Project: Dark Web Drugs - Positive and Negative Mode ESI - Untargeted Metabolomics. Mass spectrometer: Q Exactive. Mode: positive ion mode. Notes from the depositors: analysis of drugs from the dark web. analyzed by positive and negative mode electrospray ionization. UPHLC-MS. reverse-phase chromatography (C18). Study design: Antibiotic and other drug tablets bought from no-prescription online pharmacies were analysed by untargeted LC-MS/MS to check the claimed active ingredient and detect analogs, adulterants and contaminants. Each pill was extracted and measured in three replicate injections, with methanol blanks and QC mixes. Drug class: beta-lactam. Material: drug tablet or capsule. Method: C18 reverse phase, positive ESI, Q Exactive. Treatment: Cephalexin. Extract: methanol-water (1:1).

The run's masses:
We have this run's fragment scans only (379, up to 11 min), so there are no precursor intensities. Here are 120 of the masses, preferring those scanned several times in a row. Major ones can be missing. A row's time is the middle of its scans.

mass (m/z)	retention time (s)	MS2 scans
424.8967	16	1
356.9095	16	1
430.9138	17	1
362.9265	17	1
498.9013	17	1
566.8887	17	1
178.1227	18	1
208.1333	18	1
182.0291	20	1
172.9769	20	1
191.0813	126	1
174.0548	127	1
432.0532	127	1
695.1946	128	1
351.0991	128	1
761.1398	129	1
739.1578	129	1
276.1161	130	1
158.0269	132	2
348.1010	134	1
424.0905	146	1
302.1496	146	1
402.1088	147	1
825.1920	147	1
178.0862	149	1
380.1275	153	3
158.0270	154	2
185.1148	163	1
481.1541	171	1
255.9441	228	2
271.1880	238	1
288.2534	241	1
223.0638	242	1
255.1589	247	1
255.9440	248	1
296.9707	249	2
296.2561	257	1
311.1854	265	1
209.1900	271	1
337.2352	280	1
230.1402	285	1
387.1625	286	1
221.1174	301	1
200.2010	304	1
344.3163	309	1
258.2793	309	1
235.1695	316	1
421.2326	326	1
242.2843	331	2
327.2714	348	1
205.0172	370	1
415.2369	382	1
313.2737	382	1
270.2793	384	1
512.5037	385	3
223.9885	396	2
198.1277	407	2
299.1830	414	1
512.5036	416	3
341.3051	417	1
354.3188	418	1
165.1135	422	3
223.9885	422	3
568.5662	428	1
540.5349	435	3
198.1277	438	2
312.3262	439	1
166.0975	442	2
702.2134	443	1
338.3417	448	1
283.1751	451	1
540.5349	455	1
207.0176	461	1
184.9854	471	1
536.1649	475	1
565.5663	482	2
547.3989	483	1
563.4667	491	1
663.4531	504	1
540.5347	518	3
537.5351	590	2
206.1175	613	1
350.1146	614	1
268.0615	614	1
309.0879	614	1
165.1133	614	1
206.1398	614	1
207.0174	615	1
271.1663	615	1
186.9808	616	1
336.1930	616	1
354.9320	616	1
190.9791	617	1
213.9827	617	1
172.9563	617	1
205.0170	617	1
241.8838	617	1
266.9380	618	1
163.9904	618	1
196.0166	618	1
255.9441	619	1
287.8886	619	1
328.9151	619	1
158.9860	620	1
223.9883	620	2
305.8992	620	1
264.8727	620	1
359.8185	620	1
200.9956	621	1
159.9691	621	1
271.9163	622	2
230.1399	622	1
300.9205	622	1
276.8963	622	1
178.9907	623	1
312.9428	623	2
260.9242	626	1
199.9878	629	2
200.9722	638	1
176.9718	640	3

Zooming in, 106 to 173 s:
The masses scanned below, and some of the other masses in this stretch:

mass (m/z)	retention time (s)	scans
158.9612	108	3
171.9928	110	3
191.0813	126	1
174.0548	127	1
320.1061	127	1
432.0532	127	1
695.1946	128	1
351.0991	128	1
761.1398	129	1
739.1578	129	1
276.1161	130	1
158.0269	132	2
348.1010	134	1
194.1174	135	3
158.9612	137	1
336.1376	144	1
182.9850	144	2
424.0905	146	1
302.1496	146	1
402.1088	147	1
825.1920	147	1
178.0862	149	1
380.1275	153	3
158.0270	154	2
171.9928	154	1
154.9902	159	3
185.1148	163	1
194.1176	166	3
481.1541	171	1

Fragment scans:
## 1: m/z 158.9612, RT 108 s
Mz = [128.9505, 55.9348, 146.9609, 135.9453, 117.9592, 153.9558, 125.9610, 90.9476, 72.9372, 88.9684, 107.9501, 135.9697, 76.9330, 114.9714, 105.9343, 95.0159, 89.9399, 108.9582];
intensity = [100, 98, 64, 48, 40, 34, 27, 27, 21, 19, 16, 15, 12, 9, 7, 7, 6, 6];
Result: Likely inorganic or metal-containing ion.

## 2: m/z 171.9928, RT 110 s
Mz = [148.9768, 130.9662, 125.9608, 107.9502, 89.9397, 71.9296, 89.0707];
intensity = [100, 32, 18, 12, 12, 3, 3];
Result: Likely inorganic or metal-containing ion.

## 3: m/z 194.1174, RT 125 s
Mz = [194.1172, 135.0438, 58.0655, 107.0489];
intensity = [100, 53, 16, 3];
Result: [M]+ of C11H16NO2; best candidate, uncertain: (4-carboxyphenyl)methyl-trimethylazanium, C[N+](C)(C)Cc1ccc(C(=O)O)cc1.
Candidates for C11H16NO2 [M]+, with the chance of each: (4-carboxyphenyl)methyl-trimethylazanium, C[N+](C)(C)Cc1ccc(C(=O)O)cc1 58% | (3-carboxyphenyl)methyl-trimethylazanium, C[N+](C)(C)Cc1cccc(C(=O)O)c1 6% | something else 36%
Assigned peaks: 58.0655 = C3H8N+ | 107.0489 = C7H7O+ (loss of C4H9NO) | 135.0438 = C8H7O2+ (loss of C3H9N) | 194.1172 = C11H16NO2+ (precursor)

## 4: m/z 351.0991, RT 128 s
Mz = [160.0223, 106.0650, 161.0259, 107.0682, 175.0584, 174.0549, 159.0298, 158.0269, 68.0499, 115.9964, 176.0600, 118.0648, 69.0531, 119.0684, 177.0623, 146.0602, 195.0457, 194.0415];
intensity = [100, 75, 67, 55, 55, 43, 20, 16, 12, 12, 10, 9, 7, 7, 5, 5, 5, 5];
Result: Not annotated.

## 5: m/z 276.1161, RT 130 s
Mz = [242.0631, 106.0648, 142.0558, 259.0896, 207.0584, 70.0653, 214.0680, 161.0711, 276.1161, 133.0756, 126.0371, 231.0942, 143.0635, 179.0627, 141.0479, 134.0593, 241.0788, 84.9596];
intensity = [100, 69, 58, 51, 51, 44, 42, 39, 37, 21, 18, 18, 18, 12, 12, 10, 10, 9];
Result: Candidate ion formulas, none certain: C14H18N3OS+ 0.93. Top candidate: [M+H]+ of C14H17N3OS. Assuming C14H18N3OS+: assigned ions: 259.0896 C14H15N2OS+, 241.0788 C14H13N2S+, 231.0942 C13H15N2S+, 214.0680 C13H12NS+, 207.0584 C10H11N2OS+, 179.0627 C9H11N2S+, 161.0711 C9H9N2O+, 143.0635 C6H11N2S+, 141.0479 C6H9N2S+, 134.0593 C8H8NO+, 133.0756 C8H9N2+, 126.0371 C6H8NS+, 106.0648 C7H8N+, 70.0653 C4H8N+. Mass differences fit NH3 to 259.0896, CH3NO to 231.0942.

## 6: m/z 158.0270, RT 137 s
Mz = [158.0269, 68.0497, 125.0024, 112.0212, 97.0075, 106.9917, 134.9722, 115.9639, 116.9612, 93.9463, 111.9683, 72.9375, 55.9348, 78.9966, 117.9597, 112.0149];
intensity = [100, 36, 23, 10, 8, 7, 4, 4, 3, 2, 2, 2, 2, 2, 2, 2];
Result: Best ion formula, uncertain: C6H8NO2S+. This spectrum alone may not be enough to confirm it.
Assigned peaks: 68.0497 = C4H6N+ (loss of C2H2O2S) | 112.0212 = C5H6NS+ (loss of CH2O2) | 158.0269 = C6H8NO2S+ (precursor)

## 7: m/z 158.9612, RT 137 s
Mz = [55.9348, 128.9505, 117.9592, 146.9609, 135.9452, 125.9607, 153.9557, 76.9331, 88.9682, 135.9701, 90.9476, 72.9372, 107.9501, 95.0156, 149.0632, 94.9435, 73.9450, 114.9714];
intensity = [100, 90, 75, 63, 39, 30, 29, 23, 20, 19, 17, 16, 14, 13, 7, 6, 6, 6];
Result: Likely inorganic or metal-containing ion.

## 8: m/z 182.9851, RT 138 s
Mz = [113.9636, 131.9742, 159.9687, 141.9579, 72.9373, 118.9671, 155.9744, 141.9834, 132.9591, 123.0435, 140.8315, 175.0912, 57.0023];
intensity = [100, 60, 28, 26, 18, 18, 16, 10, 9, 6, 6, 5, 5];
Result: Likely inorganic or metal-containing ion.

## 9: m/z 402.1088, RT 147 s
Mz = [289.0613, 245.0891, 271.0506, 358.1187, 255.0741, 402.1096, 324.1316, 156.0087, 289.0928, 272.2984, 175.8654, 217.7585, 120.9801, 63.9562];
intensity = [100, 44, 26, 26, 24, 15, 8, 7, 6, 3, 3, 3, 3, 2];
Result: Best ion formula, uncertain: C17H21N3NaO5S+. Class: Carboxylic acids and derivatives.
Assigned peaks: 245.0891 = C11H14N2NaO3+ | 255.0741 = C12H12N2NaO3+ | 271.0506 = C12H12N2NaO2S+ | 289.0613 = C12H14N2NaO3S+ | 324.1316 = C16H19N3NaO3+ (loss of CH2O2S) | 358.1187 = C16H21N3NaO3S+ (loss of CO2) | 402.1096 = C17H21N3NaO5S+ (precursor)

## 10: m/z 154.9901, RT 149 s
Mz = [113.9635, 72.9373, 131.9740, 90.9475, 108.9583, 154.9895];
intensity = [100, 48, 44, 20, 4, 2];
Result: Likely inorganic or metal-containing ion.

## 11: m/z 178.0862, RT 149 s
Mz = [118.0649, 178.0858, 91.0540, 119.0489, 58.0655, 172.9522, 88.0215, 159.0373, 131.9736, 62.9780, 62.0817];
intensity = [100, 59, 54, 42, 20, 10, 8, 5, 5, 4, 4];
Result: Likely formula C10H11NO2 ([M+H]+, ion C10H12NO2+).
Assigned peaks: 58.0655 = C3H8N+ | 91.0540 = C7H7+ (loss of C3H5NO2) | 118.0649 = C8H8N+ (loss of C2H4O2) | 119.0489 = C8H7O+ (loss of C2H5NO) | 178.0858 = C10H12NO2+ (precursor)

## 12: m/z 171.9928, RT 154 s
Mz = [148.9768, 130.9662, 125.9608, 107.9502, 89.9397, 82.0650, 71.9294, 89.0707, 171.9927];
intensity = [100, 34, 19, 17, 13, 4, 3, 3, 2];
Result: Likely inorganic or metal-containing ion.

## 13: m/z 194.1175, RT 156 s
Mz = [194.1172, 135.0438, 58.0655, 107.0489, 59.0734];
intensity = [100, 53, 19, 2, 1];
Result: [M]+ of C11H16NO2; best candidate, uncertain: (4-carboxyphenyl)methyl-trimethylazanium, C[N+](C)(C)Cc1ccc(C(=O)O)cc1.
Candidates for C11H16NO2 [M]+, with the chance of each: (4-carboxyphenyl)methyl-trimethylazanium, C[N+](C)(C)Cc1ccc(C(=O)O)cc1 58% | (3-carboxyphenyl)methyl-trimethylazanium, C[N+](C)(C)Cc1cccc(C(=O)O)c1 6% | something else 36%
Assigned peaks: 58.0655 = C3H8N+ | 107.0489 = C7H7O+ (loss of C4H9NO) | 135.0438 = C8H7O2+ (loss of C3H9N) | 194.1172 = C11H16NO2+ (precursor)

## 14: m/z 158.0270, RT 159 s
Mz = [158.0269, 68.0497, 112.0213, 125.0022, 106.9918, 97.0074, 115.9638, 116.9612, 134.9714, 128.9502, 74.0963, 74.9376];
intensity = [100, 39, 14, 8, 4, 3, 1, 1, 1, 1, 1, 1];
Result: Best ion formula, uncertain: C6H8NO2S+. This spectrum alone may not be enough to confirm it.
Assigned peaks: 68.0497 = C4H6N+ (loss of C2H2O2S) | 112.0213 = C5H6NS+ (loss of CH2O2) | 158.0269 = C6H8NO2S+ (precursor)

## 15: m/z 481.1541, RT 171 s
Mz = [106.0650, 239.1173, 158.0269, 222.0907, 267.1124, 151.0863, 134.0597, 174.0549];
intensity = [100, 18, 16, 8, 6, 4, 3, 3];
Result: [M+H]+ of C24H24N4O5S; probably CC1=C(C(=O)O)N2C(=O)C(NC(=O)C(NC(=O)C(N)c3ccccc3)c3ccccc3)C2SC1 or a near isomer. Class: Lactams.
Assigned peaks: 106.0650 = C7H8N+ | 158.0269 = C6H8NO2S+

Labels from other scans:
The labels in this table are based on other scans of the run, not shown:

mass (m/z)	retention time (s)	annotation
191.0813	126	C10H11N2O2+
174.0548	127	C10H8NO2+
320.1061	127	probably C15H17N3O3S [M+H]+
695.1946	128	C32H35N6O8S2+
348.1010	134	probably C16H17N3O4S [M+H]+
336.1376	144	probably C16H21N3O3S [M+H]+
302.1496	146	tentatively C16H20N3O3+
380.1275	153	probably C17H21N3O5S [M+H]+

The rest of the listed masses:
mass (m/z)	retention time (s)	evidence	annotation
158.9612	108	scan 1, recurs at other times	probably an inorganic or metal-containing ion (perhaps background, or a peak's tail)
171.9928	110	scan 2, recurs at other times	probably an inorganic or metal-containing ion (perhaps background, or a peak's tail)
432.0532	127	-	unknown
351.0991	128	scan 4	unknown
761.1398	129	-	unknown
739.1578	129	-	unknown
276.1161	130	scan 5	unknown
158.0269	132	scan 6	tentatively C6H8NO2S+
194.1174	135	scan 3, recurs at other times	tentatively (4-carboxyphenyl)methyl-trimethylazanium, C11H16NO2 [M]+, usually a lab contaminant (perhaps background, or a peak's tail)
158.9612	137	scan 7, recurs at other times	probably an inorganic or metal-containing ion (perhaps background, or a peak's tail)
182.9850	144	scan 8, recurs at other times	probably an inorganic or metal-containing ion (perhaps background, or a peak's tail)
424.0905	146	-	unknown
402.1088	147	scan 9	tentatively C17H21N3NaO5S+
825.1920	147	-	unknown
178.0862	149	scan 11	probably C10H11NO2 [M+H]+
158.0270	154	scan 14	tentatively C6H8NO2S+
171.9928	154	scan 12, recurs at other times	probably an inorganic or metal-containing ion (perhaps background, or a peak's tail)
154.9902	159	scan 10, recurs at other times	probably an inorganic or metal-containing ion (perhaps background, or a peak's tail)
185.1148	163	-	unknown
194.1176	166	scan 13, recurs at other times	tentatively (4-carboxyphenyl)methyl-trimethylazanium, C11H16NO2 [M]+, usually a lab contaminant (perhaps background, or a peak's tail)
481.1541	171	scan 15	likely CC1=C(C(=O)O)N2C(=O)C(NC(=O)C(NC(=O)C(N)c3ccccc3)c3ccccc3)C2SC1 or an isomer, C24H24N4O5S [M+H]+